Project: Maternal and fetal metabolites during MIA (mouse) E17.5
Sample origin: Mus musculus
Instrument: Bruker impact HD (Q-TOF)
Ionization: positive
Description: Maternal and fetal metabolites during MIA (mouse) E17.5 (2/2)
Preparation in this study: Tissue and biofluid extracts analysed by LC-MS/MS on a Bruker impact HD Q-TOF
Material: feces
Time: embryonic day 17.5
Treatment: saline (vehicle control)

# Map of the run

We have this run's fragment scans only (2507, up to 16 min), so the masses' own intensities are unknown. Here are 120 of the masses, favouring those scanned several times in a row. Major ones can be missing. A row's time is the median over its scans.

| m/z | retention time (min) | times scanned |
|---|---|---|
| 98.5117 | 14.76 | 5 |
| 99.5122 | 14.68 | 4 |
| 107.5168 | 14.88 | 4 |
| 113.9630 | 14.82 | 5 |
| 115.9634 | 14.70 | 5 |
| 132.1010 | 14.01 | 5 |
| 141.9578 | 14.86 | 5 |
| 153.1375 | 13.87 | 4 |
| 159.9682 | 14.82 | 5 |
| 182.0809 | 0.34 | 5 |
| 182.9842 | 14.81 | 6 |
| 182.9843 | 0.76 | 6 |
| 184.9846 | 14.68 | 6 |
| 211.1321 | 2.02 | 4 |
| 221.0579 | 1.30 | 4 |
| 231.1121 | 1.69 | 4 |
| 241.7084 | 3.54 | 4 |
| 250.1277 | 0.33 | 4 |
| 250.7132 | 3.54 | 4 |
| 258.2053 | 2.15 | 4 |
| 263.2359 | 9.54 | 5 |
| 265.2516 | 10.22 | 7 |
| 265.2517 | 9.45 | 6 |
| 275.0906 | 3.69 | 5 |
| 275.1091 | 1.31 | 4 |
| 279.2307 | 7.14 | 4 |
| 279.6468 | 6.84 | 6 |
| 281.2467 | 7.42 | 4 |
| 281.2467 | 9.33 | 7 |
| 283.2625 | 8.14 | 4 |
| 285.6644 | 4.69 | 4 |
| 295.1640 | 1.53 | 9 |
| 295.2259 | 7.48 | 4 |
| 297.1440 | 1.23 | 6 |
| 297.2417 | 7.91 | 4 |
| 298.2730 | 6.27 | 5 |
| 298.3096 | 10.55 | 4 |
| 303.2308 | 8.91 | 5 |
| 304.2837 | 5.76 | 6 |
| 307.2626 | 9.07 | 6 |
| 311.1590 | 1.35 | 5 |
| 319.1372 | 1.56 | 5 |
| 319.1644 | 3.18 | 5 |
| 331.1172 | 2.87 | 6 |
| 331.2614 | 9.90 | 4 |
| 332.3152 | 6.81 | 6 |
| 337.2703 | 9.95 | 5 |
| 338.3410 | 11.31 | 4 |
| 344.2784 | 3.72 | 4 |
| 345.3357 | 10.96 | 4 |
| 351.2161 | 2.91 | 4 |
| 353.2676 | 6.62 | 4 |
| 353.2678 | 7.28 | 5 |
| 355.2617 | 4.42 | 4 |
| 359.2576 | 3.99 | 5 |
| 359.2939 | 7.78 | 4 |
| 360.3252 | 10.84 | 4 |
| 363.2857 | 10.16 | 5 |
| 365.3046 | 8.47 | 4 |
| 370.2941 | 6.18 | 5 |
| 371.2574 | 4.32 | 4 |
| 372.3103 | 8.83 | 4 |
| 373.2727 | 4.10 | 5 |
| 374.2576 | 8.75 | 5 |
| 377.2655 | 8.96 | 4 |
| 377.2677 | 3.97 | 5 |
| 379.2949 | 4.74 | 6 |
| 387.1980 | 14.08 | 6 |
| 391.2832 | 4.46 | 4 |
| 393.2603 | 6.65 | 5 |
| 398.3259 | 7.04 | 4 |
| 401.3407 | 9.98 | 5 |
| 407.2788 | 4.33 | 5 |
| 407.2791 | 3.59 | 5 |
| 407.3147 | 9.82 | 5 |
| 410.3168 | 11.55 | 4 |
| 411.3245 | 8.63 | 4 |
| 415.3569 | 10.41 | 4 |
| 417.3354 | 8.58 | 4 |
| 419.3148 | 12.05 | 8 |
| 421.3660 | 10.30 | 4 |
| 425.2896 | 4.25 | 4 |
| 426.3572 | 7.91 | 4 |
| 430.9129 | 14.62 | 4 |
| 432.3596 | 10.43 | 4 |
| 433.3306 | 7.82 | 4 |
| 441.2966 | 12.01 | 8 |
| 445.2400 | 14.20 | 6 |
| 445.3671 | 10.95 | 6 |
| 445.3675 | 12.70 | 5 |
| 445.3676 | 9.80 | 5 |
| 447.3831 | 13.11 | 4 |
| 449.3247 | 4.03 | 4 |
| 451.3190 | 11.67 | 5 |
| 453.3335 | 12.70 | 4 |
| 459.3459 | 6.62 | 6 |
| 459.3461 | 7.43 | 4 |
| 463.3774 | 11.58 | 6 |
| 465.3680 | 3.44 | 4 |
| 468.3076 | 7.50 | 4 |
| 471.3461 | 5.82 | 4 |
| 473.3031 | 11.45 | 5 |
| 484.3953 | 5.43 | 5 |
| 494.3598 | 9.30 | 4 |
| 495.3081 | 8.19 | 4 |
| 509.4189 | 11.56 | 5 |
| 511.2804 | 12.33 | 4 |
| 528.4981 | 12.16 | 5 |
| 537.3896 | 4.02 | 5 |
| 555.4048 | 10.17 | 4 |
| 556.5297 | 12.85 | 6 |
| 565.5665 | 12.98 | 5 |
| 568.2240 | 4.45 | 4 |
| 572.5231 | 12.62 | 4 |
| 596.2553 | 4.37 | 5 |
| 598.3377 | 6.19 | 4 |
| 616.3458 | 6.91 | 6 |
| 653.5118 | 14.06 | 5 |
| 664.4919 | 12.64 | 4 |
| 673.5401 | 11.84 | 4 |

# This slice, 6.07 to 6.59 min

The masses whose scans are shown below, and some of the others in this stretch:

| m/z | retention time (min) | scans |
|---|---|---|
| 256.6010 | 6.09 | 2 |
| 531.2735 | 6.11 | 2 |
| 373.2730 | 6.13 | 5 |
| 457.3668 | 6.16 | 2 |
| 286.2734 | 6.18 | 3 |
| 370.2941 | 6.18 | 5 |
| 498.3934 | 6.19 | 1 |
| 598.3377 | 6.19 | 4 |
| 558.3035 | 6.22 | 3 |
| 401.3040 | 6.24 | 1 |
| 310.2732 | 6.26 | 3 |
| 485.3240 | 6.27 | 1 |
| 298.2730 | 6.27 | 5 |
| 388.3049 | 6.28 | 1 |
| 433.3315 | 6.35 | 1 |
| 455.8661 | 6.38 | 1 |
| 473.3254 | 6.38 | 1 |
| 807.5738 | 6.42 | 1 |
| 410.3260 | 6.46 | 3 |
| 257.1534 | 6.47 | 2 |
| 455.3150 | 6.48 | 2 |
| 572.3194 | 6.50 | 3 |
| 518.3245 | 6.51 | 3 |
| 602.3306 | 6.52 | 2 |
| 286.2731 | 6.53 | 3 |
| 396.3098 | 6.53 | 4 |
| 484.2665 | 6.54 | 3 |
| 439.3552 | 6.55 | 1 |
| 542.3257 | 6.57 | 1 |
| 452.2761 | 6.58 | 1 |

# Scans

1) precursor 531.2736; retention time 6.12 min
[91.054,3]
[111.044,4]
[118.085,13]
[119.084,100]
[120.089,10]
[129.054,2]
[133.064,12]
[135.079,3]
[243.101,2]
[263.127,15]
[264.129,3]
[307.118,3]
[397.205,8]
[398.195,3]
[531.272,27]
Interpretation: Low-mass fragments fit 119.084 C9H11+, 118.085 C5H12NO2+. No confident formula. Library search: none.

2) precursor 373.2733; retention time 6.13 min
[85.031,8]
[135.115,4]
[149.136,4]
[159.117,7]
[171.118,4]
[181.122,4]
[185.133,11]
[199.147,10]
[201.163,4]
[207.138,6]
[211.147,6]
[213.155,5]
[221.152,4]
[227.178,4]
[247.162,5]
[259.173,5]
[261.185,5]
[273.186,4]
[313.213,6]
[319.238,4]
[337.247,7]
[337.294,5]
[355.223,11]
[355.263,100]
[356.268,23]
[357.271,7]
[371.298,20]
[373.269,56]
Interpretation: Neutral losses: H2O to 355.263. Formula candidates: C24H37O3+, score 0.96. Under C24H37O3+: peaks explained: 355.263 C24H35O2+, 227.178 C17H23+, 211.147 C16H19+, 207.138 C13H19O2+, 201.163 C15H21+, 199.147 C15H19+, 159.117 C12H15+. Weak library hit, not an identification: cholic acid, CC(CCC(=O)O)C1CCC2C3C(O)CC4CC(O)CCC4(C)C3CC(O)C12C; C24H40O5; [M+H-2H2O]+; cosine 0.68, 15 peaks.

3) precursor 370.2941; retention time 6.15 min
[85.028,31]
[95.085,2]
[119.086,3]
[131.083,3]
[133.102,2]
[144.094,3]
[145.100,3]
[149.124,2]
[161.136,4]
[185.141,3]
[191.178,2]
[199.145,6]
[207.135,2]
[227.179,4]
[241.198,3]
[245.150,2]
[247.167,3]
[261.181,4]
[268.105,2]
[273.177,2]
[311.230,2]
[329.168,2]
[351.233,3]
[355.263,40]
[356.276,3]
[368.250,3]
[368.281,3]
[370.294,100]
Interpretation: Ion formula probably C21H40NO4+.

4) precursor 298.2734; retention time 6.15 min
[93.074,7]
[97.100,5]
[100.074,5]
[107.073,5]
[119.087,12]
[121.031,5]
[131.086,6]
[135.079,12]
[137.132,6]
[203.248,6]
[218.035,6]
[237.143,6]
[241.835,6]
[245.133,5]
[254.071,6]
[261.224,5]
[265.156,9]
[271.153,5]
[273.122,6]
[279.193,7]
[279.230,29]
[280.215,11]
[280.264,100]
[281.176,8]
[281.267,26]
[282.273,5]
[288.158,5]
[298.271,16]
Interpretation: Composition C18H36NO2+; not identified further. Confidence 0.99.
Peak formulas, by exact mass:
- 135.079 C9H11O+
- 137.132 C10H17+
- 280.264 C18H34NO+ loss of H2O
- 298.271 precursor

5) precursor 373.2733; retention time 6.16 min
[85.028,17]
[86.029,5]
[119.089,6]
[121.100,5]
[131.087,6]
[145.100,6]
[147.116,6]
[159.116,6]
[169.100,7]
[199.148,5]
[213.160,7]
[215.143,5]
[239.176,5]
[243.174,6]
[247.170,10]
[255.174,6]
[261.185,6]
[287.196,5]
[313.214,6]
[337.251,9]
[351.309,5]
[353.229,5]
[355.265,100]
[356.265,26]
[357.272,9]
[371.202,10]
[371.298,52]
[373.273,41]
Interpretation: C24H37O3+; most likely C24H36O3 as [M+H]+. No structure assigned.

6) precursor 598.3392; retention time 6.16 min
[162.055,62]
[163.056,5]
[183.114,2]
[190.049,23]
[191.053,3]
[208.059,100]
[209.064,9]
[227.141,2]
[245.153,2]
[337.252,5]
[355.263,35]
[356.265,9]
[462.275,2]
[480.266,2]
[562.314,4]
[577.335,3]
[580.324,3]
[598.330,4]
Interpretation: No confident formula. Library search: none. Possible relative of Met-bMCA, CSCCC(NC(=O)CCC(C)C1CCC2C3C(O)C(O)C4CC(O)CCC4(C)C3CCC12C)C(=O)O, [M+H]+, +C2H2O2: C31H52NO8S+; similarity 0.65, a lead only.

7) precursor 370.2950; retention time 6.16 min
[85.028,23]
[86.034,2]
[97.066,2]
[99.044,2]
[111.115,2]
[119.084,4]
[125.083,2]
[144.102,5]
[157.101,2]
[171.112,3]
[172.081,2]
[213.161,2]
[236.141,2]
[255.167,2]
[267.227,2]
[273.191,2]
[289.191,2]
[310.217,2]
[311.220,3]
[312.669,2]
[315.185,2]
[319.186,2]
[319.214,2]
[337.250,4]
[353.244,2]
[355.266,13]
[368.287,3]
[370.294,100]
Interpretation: acylcarnitine; CAR 14:1; C21H39NO4; [M+H]+. Double-bond position and branching are not determined.
Peak formulas, by exact mass:
- 85.028 C4H5O2+
- 99.044 C5H7O2+
- 144.102 C7H14NO2+
- 157.101 C12H13+
- 311.220 C18H31O4+ loss of C3H9N
- 370.294 precursor

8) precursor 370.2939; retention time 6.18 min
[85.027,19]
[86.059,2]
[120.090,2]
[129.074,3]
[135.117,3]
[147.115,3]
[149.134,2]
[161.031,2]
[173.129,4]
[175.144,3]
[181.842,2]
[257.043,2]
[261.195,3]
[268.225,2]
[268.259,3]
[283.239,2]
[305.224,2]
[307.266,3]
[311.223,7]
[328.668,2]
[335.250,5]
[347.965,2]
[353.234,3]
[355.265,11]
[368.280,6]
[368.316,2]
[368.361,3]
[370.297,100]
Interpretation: Low-mass fragments fit 135.117 C10H15+, 85.027 C4H5O2+. No confident formula. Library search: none.

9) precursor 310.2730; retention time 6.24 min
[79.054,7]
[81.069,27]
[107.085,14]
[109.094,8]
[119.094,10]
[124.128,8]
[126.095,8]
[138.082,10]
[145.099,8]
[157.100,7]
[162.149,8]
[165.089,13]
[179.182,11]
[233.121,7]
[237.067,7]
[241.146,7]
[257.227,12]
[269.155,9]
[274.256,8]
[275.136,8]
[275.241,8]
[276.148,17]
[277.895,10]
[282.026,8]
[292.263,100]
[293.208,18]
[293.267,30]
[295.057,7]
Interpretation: Composition C19H36NO2+; not identified further. Confidence 0.99.
Peak formulas, by exact mass:
- 79.054 C6H7+
- 81.069 C6H9+
- 107.085 C8H11+
- 157.100 C12H13+
- 162.149 C8H20NO2+
- 257.227 C19H29+ loss of 2 H2O + NH3
- 292.263 C19H34NO+ loss of H2O

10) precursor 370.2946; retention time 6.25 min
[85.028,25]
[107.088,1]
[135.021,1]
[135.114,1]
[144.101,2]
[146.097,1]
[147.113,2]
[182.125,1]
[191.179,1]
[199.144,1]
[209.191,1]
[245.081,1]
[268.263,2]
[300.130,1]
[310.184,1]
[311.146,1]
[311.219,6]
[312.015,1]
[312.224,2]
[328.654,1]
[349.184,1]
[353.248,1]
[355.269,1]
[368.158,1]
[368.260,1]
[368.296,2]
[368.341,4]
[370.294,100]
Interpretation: Level 3: CAR 14:1 | C21H39NO4 | [M+H]+.
Peak formulas, by exact mass:
- 85.028 C4H5O2+
- 144.101 C7H14NO2+
- 268.263 C17H34NO+
- 370.294 precursor

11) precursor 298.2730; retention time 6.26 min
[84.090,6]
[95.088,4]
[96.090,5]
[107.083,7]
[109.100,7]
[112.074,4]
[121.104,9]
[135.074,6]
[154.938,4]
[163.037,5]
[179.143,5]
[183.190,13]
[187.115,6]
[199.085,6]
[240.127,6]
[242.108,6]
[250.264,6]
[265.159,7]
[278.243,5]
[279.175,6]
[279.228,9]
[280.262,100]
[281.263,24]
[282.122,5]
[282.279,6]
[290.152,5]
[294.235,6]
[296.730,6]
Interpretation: Composition C18H36NO2+; not identified further. Confidence 0.99.
Peak formulas, by exact mass:
- 109.100 C8H13+
- 280.262 C18H34NO+ loss of H2O

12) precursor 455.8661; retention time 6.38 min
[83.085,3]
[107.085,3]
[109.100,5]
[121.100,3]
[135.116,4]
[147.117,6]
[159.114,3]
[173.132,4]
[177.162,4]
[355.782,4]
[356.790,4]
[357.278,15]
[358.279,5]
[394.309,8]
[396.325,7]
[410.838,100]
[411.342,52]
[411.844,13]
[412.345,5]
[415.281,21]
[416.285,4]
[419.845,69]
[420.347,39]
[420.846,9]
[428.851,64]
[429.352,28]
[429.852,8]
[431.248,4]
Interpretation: Neutral losses: 2 H2O to 419.845. Low-mass fragments fit 147.117 C11H15+, 109.100 C8H13+. No confident formula. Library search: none.

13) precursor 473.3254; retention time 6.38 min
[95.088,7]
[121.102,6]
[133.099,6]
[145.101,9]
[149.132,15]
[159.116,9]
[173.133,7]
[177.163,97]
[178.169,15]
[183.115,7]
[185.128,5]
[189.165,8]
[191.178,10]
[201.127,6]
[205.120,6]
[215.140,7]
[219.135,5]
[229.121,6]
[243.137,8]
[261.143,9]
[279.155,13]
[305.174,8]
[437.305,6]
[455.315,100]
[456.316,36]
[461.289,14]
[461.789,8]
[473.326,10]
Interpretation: C29H45O5+; most likely C29H44O5 as [M+H]+. No structure assigned. Confidence 0.94.
Peak formulas, by exact mass:
- 145.101 C11H13+
- 149.132 C11H17+
- 159.116 C12H15+
- 173.133 C13H17+
- 177.163 C13H21+
- 191.178 C14H23+
- 201.127 C14H17O+
- 229.121 C15H17O2+
- 243.137 C16H19O2+
- 305.174 C18H25O4+
- 437.305 C29H41O3+ loss of 2 H2O
- 455.315 C29H43O4+ loss of H2O
- 473.326 precursor

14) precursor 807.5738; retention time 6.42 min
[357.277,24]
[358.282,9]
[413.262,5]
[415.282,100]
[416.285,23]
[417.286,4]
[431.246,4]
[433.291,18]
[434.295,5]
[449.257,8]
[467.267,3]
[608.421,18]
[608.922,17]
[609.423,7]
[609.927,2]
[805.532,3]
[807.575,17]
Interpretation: Composition C48H80NaO8+; not identified further. A better scan would help confirm this. Confidence 0.95.
Peak formulas, by exact mass:
- 357.277 C24H37O2+
- 807.575 precursor

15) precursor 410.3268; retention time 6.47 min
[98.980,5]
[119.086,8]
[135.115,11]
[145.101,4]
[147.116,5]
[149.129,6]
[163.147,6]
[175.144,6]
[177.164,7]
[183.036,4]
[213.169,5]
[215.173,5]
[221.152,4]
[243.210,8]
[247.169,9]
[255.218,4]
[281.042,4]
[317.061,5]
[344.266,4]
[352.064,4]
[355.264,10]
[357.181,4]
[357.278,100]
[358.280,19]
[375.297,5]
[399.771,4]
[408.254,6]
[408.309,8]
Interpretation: Composition C24H44NO4+; not identified further. Confidence 0.99. Likely class: Steroids and steroid derivatives.
Chance of each structure for C24H40O4 [M+NH4]+:
- 11% Hyodeoxycholic acid, CC(CCC(=O)O)C1CCC2C3CC(O)C4CC(O)CCC4(C)C3CCC12C
- 5% ChenoDeoxyCholic acid, CC(CCC(=O)O)C1CCC2C3C(O)CC4CC(O)CCC4(C)C3CCC12C
- 4% Deoxycholic acid, CC(CCC(=O)O)C1CCC2C3CCC4CC(O)CCC4(C)C3CC(O)C12C
- 80% something else
Peak formulas, by exact mass:
- 135.115 C10H15+
- 147.116 C11H15+
- 163.147 C12H19+
- 177.164 C13H21+
- 221.152 C14H21O2+
- 357.278 C24H37O2+ loss of 2 H2O + NH3

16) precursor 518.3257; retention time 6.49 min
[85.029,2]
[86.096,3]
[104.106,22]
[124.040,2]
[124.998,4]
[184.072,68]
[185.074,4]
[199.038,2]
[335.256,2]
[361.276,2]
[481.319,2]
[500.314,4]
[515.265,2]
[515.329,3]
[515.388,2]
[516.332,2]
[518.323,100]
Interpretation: LPC 18:3, C26H48NO7P, [M+H]+; lysophosphatidylcholine by its class-specific fragments.
Peak formulas, by exact mass:
- 86.096 C5H12N+
- 104.106 C5H14NO+
- 124.998 C2H6O4P+
- 184.072 C5H15NO4P+
- 500.314 C26H47NO6P+ loss of H2O
- 518.323 precursor

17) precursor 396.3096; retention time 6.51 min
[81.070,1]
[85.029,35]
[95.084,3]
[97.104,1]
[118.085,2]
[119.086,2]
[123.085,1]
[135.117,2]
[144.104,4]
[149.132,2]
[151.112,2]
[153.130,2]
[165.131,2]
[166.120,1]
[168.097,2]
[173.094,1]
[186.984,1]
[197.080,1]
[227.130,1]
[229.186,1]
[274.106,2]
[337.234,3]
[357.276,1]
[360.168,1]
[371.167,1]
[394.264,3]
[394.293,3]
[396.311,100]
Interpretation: Composition C23H42NO4+; not identified further. Confidence 0.96. Likely class: Fatty Acyls.
Peak formulas, by exact mass:
- 85.029 C4H5O2+
- 95.084 C7H11+
- 118.085 C5H12NO2+
- 119.086 C9H11+
- 135.117 C10H15+
- 149.132 C11H17+
- 151.112 C10H15O+
- 396.311 precursor

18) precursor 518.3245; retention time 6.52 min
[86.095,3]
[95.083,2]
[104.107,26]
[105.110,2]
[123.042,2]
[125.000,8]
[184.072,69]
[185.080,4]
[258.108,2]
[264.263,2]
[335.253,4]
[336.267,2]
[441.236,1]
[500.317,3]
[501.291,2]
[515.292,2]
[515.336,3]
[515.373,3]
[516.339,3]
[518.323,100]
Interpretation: [M+H]+ of LPC 18:3, C26H48NO7P (rule-based lipid annotation).
Peak formulas, by exact mass:
- 104.107 C5H14NO+
- 125.000 C2H6O4P+
- 184.072 C5H15NO4P+
- 185.080 C9H13O4+
- 518.323 precursor

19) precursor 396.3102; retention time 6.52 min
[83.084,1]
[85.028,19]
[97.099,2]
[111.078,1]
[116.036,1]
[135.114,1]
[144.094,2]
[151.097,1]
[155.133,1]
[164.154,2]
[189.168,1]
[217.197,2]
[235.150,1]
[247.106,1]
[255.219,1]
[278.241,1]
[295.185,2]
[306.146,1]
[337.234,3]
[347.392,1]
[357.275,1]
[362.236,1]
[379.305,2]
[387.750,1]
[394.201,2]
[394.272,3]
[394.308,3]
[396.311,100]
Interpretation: Composition C23H42NO4+; not identified further. Confidence 0.91. Likely class: Fatty Acyls.
Peak formulas, by exact mass:
- 85.028 C4H5O2+
- 379.305 C23H41NO3+•
- 396.311 precursor

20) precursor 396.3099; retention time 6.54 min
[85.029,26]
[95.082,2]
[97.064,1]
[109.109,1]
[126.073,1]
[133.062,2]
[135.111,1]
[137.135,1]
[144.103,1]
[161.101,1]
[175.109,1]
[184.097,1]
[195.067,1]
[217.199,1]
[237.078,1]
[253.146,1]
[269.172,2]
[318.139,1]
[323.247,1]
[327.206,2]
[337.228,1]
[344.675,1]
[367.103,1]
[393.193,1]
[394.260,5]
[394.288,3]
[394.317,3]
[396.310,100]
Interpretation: Ion formula probably C23H42NO4+. Confidence 0.86. Likely class: Fatty Acyls.
Peak formulas, by exact mass:
- 85.029 C4H5O2+
- 97.064 C6H9O+
- 184.097 C9H14NO3+
- 396.310 precursor

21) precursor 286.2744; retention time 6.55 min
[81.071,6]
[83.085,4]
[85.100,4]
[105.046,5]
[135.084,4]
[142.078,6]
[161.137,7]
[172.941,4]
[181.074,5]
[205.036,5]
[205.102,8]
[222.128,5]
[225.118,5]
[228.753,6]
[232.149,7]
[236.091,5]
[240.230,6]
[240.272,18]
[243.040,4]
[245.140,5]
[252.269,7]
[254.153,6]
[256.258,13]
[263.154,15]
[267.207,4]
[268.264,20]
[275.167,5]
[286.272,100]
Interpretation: Ion formula probably C17H36NO2+.

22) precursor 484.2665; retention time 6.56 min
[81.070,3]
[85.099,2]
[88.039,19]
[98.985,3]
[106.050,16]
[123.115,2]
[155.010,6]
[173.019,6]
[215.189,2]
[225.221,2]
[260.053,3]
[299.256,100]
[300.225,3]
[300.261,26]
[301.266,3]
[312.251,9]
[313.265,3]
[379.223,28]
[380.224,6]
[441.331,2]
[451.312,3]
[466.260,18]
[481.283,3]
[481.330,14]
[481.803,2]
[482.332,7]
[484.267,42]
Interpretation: A weak lead: LPS 15:0, C21H42NO9P, [M+H]+. The call may need more than this one scan. Confidence 0.56.
Peak formulas, by exact mass:
- 88.039 C3H6NO2+
- 106.050 C3H8NO3+
- 155.010 C3H8O5P+
- 173.019 C3H10O6P+
- 299.256 C18H35O3+
- 312.251 C18H34NO3+
- 379.223 C18H36O6P+
- 484.267 precursor

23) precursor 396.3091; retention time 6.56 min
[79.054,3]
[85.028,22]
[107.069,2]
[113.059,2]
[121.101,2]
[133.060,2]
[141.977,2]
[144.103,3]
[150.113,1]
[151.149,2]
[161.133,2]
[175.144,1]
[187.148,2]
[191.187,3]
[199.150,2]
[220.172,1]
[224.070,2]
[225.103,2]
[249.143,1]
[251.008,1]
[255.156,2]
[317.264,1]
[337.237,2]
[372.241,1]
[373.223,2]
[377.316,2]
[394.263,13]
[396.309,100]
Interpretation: Lipid: CAR 16:2 (C23H41NO4, [M+H]+).
Peak formulas, by exact mass:
- 79.054 C6H7+
- 85.028 C4H5O2+
- 113.059 C6H9O2+
- 121.101 C9H13+
- 161.133 C12H17+
- 187.148 C14H19+
- 337.237 C20H33O4+ loss of C3H9N
- 396.309 precursor

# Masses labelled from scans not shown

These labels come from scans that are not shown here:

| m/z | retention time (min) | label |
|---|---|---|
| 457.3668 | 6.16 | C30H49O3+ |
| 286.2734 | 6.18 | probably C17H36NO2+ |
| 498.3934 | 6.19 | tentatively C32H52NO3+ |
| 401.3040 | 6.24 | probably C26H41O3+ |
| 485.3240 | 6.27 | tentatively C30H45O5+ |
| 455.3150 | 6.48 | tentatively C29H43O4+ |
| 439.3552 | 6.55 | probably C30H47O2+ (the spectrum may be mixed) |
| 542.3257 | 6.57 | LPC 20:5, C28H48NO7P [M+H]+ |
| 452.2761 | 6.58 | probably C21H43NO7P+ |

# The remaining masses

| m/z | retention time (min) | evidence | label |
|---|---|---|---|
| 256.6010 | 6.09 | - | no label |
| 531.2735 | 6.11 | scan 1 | no label |
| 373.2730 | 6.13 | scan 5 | probably C24H36O3 [M+H]+ |
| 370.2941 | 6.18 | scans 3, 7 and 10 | CAR 14:1, C21H39NO4 [M+H]+ |
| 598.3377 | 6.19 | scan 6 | no label |
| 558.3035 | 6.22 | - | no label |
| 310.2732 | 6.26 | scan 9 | C19H36NO2+ |
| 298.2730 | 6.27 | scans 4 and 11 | C18H36NO2+ |
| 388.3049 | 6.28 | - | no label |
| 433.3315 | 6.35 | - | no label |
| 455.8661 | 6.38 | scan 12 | no label |
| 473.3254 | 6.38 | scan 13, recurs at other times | probably C29H44O5 [M+H]+ (perhaps background, or a peak's tail) |
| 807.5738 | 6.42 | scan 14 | probably C48H80NaO8+ |
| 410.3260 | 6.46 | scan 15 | C24H44NO4+ |
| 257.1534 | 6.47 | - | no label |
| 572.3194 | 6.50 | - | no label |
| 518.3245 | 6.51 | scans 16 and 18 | LPC 18:3, C26H48NO7P [M+H]+ |
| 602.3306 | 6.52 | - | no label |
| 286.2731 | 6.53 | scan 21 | tentatively C17H36NO2+ |
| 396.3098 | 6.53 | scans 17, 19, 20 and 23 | CAR 16:2, C23H41NO4 [M+H]+ |
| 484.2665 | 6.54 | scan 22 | tentatively LPS 15:0, C21H42NO9P [M+H]+ |